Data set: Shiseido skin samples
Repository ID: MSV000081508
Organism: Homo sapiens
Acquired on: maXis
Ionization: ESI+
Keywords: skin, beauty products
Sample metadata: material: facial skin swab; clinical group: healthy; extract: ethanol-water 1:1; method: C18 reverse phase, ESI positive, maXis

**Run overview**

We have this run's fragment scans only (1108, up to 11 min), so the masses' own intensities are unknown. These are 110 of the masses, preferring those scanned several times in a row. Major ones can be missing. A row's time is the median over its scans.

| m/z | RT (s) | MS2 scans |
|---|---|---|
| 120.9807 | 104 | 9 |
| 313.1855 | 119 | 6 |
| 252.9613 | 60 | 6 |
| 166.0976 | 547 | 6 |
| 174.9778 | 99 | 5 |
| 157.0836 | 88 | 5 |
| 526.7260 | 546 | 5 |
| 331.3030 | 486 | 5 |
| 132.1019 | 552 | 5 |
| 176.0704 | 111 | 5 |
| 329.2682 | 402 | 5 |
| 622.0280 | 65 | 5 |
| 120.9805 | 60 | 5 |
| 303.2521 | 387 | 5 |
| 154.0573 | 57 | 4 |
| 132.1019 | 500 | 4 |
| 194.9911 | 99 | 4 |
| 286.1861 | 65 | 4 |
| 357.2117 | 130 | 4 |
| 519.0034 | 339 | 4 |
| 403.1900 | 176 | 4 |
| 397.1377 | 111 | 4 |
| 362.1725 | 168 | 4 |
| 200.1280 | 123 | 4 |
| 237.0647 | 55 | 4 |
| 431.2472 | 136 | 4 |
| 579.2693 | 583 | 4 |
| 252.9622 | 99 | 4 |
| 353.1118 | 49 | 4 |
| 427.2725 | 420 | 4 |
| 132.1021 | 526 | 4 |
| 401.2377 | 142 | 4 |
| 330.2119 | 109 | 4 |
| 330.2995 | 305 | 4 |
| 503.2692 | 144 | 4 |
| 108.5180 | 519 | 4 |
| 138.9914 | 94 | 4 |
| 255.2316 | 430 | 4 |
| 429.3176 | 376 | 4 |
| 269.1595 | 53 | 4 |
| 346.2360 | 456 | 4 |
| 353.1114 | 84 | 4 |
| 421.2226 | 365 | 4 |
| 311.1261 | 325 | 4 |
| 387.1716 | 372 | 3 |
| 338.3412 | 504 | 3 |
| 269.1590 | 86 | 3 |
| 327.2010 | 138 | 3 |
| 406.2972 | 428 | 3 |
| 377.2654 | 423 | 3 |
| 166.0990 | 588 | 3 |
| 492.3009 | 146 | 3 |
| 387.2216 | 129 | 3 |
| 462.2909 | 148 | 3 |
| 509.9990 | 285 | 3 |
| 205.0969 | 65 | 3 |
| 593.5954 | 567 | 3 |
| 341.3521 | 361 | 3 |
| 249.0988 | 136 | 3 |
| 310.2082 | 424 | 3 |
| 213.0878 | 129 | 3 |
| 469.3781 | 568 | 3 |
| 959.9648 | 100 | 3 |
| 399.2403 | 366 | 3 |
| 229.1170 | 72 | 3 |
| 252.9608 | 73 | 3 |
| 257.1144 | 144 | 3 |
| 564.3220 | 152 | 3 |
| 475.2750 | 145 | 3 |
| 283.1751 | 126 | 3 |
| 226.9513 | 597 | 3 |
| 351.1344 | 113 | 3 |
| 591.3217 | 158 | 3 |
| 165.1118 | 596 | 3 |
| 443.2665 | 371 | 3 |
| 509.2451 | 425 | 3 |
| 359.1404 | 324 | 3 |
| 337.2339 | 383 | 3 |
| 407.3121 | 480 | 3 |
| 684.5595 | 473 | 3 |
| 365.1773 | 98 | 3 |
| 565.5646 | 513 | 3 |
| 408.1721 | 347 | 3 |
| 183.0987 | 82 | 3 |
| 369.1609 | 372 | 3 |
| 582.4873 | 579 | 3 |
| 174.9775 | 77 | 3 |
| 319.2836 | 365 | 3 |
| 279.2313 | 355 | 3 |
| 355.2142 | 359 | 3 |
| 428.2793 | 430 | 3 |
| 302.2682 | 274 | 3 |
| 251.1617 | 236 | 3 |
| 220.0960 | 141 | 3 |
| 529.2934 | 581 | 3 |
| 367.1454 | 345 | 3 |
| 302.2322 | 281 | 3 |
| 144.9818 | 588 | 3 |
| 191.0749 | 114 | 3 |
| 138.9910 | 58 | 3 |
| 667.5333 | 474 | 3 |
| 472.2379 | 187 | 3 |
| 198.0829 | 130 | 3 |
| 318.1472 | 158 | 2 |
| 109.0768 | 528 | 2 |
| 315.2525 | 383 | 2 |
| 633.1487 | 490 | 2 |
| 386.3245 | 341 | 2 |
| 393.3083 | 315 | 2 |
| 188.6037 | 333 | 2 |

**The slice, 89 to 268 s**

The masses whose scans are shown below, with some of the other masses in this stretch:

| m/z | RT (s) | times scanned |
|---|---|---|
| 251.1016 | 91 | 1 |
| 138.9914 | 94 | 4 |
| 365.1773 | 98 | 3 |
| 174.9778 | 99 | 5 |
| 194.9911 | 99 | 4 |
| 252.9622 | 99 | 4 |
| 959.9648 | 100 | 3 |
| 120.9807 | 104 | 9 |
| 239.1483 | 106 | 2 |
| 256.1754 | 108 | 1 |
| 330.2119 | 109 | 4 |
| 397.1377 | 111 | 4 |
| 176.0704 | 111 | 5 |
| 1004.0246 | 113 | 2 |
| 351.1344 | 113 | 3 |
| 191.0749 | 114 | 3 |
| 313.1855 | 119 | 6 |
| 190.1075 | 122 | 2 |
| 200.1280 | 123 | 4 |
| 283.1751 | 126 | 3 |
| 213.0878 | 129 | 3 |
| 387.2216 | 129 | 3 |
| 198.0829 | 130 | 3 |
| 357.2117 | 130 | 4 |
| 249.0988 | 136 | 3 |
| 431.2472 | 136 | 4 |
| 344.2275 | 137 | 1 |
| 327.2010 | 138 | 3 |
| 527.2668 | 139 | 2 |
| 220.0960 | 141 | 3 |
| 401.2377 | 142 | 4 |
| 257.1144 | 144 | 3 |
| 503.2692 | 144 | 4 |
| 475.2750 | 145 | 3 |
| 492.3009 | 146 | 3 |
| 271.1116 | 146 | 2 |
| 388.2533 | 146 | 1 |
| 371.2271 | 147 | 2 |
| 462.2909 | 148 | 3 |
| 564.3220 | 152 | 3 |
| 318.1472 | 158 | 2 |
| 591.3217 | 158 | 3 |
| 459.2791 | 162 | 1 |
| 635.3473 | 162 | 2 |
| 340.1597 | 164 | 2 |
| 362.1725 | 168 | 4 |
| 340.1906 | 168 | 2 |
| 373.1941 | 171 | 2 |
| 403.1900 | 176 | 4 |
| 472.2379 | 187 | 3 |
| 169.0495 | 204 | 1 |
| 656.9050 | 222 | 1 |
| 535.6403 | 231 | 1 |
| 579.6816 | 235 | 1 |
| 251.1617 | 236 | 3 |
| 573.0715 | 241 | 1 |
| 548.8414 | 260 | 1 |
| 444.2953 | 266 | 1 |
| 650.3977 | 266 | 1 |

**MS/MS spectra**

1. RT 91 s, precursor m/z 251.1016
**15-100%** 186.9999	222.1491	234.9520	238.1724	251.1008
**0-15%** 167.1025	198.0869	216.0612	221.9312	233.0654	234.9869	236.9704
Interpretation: Composition C10H16N2NaO4+; not identified further. This ion alone may not settle the call. Some main peaks are unassigned, so the spectrum may be mixed.

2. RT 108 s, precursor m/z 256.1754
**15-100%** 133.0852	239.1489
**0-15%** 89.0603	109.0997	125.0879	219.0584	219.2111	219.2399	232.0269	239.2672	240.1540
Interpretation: Composition C10H26NO6+; not identified further. This ion alone may not settle the call.
Peak formulas, by exact mass: 89.0603 C4H9O2+ | 109.0997 C8H13+ | 133.0852 C6H13O3+ | 239.1489 C10H23O6+ loss of NH3

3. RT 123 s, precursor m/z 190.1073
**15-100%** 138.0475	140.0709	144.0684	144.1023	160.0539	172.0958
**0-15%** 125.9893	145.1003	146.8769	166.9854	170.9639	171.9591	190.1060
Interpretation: Composition C8H16NO4+; not identified further. Likely class: Carboxylic acids and derivatives.
Peak formulas, by exact mass: 140.0709 C7H10NO2+ | 144.1023 C7H14NO2+ loss of CH2O2 | 172.0958 C8H14NO3+ loss of H2O | 190.1060 C8H16NO4+ (precursor)

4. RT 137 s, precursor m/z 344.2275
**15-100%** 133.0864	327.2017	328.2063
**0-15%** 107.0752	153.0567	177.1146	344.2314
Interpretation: Best structure, with high confidence: heptaethylene glycol, OCCOCCOCCOCCOCCOCCOCCO (C14H30O8, [M+NH4]+). Likely class: Organooxygen compounds.
Structure candidates for C14H30O8 [M+NH4]+, most likely first: heptaethylene glycol, OCCOCCOCCOCCOCCOCCOCCO: 0.91 | something else: 0.09
Peak formulas, by exact mass: 133.0864 C6H13O3+ (piece *CCOCCOCCO) | 327.2017 C14H31O8+ loss of NH3 | 344.2314 C14H34NO8+ (precursor)

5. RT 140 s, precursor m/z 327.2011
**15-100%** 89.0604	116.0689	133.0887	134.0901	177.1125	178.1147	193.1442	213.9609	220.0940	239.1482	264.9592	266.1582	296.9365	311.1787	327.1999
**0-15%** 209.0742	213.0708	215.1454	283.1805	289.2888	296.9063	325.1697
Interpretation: Comes out with scan 4, and the two masses fit one molecule, C14H30O8, as [M+NH4]+ there and [M+H]+ here. That would make the ion C14H31O8+.

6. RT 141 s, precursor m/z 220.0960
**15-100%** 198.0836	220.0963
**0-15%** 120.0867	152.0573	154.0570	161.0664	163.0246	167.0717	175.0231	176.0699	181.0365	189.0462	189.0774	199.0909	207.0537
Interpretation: Best ion formula, uncertain: C12H14NO3+. This scan alone may not settle the call.

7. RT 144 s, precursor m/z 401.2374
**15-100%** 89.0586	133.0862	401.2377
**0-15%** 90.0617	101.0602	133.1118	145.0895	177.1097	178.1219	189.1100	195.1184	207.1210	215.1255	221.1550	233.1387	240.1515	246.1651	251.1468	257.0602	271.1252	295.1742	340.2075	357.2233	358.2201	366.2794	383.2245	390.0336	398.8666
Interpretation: Ion C17H37O10+, likely [M+H]+ of C17H36O10; structure open.
Structure candidates for C17H36O10 [M+H]+, most likely first: OCCOCCOCCOCC(CO)(COCCO)COCCOCCO: 0.32 | OCCOCCOCC(COCCO)(COCCO)COCCOCCO: 0.30 | COC(O)COCCOCCOCCOCCOCCOCCOCCO: 0.08 | something else: 0.30
Peak formulas, by exact mass: 89.0586 C4H9O2+ | 101.0602 C5H9O2+ | 133.0862 C6H13O3+ | 195.1184 C15H15+ | 207.1210 C9H19O5+ | 215.1255 C11H19O4+ | 221.1550 C14H21O2+ | 251.1468 C11H23O6+ | 295.1742 C13H27O7+ | 383.2245 C17H35O9+ loss of H2O | 401.2377 C17H37O10+ (precursor)

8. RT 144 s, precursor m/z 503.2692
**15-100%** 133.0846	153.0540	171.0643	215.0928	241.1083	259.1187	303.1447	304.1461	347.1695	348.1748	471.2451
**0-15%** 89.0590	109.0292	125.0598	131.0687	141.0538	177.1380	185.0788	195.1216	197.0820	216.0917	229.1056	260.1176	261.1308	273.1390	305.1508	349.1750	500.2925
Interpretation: Losses from the precursor: CH4O to 471.2451. By mass alone: 89.0590 C4H9O2+.

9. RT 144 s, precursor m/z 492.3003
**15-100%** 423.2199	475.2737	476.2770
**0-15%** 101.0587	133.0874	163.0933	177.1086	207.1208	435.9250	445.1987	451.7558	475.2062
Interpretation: Best ion formula, uncertain: C20H46NO12+.
Structure candidates for C20H42O12 [M+NH4]+, most likely first: OCC(O)COCCOCCOCCOCCOCCOCCOCCOCC(O)CO (in silico): 0.05 | OCCOCCOCCOCC(O)COCCOCC(O)COCCOCCOCCO (in silico): 0.03 | OCCOCC(COCCOCCOCCOCC(COCCO)OCCO)OCCO (in silico): 0.03 | something else: 0.89
Peak formulas, by exact mass: 101.0587 C5H9O2+ | 133.0874 C6H13O3+ | 207.1208 C9H19O5+ | 475.2737 C20H43O12+ loss of NH3

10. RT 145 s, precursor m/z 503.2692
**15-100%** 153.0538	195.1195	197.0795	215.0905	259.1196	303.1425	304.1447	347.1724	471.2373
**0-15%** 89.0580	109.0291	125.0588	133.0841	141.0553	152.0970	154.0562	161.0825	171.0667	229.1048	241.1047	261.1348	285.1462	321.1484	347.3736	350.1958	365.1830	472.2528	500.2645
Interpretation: By mass alone: 89.0580 C4H9O2+.

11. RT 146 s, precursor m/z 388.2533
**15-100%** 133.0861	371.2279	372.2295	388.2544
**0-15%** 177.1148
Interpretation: Likely Octaethylene glycol, OCCOCCOCCOCCOCCOCCOCCOCCO (C16H34O9, [M+NH4]+). Likely class: Organooxygen compounds.
Structure candidates for C16H34O9 [M+NH4]+, most likely first: Octaethylene glycol, OCCOCCOCCOCCOCCOCCOCCOCCO: 0.87 | something else: 0.13
Peak formulas, by exact mass: 133.0861 C6H13O3+ (piece *CCOCCOCCO) | 371.2279 C16H35O9+ loss of NH3 | 388.2544 C16H38NO9+ (precursor)

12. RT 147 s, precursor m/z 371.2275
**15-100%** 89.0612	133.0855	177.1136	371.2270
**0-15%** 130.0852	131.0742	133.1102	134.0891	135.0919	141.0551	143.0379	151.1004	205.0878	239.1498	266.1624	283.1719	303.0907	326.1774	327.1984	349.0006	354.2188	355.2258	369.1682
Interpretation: Appears at about the same time as scan 11, and together they fit one molecule, C16H34O9, as [M+NH4]+ there and [M+H]+ here. That would make the ion C16H35O9+.
Peak formulas, by exact mass: 89.0612 C4H9O2+ | 133.0855 C6H13O3+ | 141.0551 C7H9O3+ | 177.1136 C8H17O4+ | 239.1498 C10H23O6+ | 327.1984 C14H31O8+ loss of C2H4O | 371.2270 C16H35O9+ (precursor)

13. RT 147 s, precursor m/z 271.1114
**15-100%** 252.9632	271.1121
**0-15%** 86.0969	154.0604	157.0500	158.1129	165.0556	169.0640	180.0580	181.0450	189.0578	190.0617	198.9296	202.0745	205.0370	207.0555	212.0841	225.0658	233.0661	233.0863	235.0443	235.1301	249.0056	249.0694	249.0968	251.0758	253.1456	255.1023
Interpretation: By mass alone: 86.0969 C5H12N+.

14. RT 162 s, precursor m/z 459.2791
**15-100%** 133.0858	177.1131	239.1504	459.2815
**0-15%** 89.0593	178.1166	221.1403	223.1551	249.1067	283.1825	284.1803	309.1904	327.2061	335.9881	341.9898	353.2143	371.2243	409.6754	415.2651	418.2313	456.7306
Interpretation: Composition C20H43O11+; not identified further. Likely class: Organooxygen compounds.
Peak formulas, by exact mass: 89.0593 C4H9O2+ | 133.0858 C6H13O3+ | 177.1131 C8H17O4+ | 221.1403 C10H21O5+ | 223.1551 C10H23O5+ | 239.1504 C10H23O6+ | 309.1904 C14H29O7+ | 353.2143 C16H33O8+ | 371.2243 C16H35O9+ loss of C4H8O2 | 459.2815 C20H43O11+ (precursor)

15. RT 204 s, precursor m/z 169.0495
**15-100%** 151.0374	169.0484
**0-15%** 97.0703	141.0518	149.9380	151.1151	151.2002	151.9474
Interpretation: Ion C8H9O4+, likely [M+H]+ of C8H8O4; structure open.
Peak formulas, by exact mass: 151.0374 C8H7O3+ loss of H2O | 169.0484 C8H9O4+ (precursor)

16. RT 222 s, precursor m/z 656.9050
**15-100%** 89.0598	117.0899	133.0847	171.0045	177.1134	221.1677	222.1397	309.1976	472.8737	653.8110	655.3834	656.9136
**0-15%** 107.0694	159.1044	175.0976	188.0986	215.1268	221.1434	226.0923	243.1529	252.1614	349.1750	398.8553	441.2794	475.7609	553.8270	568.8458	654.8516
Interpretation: By mass alone: 107.0694 C4H11O3+, 89.0598 C4H9O2+.

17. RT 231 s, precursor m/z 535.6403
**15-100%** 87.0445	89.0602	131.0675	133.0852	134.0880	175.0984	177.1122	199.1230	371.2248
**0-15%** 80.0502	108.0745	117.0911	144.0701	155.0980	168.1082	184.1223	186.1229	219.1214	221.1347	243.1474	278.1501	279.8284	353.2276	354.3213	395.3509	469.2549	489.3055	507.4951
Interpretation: By mass alone: 89.0602 C4H9O2+, 87.0445 C4H7O2+, 80.0502 C5H6N+.

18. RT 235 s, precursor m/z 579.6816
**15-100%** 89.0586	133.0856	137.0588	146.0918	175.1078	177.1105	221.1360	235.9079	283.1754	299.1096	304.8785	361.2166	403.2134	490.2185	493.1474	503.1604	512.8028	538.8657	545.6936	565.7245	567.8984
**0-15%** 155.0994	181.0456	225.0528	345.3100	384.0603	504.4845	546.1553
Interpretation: Losses from the precursor: H2S to 545.6936. By mass alone: 89.0586 C4H9O2+.

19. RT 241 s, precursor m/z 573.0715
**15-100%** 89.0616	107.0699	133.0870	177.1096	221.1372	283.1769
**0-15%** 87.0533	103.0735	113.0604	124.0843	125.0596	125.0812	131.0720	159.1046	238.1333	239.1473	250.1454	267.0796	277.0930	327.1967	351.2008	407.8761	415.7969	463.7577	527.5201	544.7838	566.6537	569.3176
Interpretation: By mass alone: 107.0699 C4H11O3+, 89.0616 C4H9O2+.

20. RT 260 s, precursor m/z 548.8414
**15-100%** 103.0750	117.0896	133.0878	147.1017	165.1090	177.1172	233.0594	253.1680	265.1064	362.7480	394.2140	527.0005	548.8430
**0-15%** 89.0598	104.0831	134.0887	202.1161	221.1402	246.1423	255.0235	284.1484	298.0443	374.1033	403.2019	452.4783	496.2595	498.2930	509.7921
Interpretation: By mass alone: 104.0831 C3H10N3O+, 89.0598 C4H9O2+.

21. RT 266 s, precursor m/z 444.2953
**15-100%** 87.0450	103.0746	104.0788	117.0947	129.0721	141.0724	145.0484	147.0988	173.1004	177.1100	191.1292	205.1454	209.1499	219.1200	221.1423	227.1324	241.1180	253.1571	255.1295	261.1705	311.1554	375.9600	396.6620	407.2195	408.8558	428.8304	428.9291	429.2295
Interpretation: Best ion formula, uncertain: C23H42NO7+. Some main peaks are unassigned, so the spectrum may be mixed.

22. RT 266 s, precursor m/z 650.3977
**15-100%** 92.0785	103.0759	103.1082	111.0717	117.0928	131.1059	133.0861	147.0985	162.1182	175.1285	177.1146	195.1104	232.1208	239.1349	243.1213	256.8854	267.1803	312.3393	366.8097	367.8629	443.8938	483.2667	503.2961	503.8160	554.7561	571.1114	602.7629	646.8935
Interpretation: By mass alone: 117.0928 C6H13O2+.

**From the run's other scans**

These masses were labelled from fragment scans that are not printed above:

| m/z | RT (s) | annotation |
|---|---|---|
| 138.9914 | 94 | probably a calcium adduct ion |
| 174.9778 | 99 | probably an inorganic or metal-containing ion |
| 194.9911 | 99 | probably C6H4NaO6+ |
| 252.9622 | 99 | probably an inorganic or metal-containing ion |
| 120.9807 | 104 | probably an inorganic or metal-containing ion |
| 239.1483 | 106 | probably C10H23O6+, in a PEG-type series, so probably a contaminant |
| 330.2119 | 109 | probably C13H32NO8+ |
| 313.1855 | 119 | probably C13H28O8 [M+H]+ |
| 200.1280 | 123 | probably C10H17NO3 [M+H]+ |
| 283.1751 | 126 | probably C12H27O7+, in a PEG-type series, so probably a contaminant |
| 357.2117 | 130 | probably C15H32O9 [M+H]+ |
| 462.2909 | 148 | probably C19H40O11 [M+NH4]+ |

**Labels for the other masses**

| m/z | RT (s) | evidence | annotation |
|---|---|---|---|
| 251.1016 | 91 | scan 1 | probably C10H16N2NaO4+ (the spectrum may be mixed) |
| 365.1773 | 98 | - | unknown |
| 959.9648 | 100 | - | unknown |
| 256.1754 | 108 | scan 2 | probably C10H26NO6+ |
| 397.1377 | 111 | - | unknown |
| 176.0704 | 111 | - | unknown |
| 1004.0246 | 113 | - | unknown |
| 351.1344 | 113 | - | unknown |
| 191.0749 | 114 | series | probably an ethoxylated polymer, one of a series 44.026 Da apart in neutral mass |
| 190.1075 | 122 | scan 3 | C8H16NO4+ |
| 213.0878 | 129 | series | probably an ethoxylated polymer, one of a series 44.026 Da apart in neutral mass |
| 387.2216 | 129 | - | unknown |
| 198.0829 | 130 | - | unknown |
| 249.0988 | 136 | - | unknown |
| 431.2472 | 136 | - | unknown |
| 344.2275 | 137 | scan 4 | heptaethylene glycol, C14H30O8 [M+NH4]+, usually a lab contaminant |
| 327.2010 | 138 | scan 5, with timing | probably [M+H]+ of the molecule that gives 344.2275 (heptaethylene glycol), usually a lab contaminant |
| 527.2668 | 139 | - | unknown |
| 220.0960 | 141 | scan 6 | tentatively C12H14NO3+ |
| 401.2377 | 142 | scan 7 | probably C17H36O10 [M+H]+ |
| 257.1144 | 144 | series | probably an ethoxylated polymer, one of a series 44.026 Da apart in neutral mass |
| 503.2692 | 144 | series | probably an ethoxylated polymer, one of a series 44.026 Da apart in neutral mass |
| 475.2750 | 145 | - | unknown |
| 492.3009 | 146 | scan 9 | tentatively C20H46NO12+ |
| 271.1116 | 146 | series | probably an ethoxylated polymer, one of a series 44.026 Da apart in neutral mass |
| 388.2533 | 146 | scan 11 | likely Octaethylene glycol, C16H34O9 [M+NH4]+, usually a lab contaminant |
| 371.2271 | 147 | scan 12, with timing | probably [M+H]+ of the molecule that gives 388.2533 (likely Octaethylene glycol), usually a lab contaminant |
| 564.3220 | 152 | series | probably an ethoxylated polymer, one of a series 44.026 Da apart in neutral mass |
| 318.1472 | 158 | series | probably an ethoxylated polymer, one of a series 44.026 Da apart in neutral mass |
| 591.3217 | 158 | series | probably an ethoxylated polymer, one of a series 44.026 Da apart in neutral mass |
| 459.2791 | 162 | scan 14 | C20H43O11+, in a PEG-type series, so probably a contaminant |
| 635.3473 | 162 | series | probably an ethoxylated polymer, one of a series 44.026 Da apart in neutral mass |
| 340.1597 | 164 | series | probably an ethoxylated polymer, one of a series 44.026 Da apart in neutral mass |
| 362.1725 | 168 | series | probably an ethoxylated polymer, one of a series 44.026 Da apart in neutral mass |
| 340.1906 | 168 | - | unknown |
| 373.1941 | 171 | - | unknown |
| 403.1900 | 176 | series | probably an ethoxylated polymer, one of a series 44.026 Da apart in neutral mass |
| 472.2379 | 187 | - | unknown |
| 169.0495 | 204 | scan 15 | probably C8H8O4 [M+H]+ |
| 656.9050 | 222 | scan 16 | unknown |
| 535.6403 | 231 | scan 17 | unknown |
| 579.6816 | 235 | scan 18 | unknown |
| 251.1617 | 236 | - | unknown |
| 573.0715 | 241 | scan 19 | unknown |
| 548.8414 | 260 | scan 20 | unknown |
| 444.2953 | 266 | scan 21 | tentatively C23H42NO7+ (the spectrum may be mixed) |
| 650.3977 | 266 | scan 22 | unknown |

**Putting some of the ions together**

- At 137 s, 2 masses probably come from one molecule, heptaethylene glycol (C14H30O8), usually a lab contaminant: 344.2275 [M+NH4]+ and 327.2010 [M+H]+.
- At 146 s, 2 masses probably come from one molecule, likely Octaethylene glycol (C16H34O9), usually a lab contaminant: 388.2533 [M+NH4]+ and 371.2271 [M+H]+.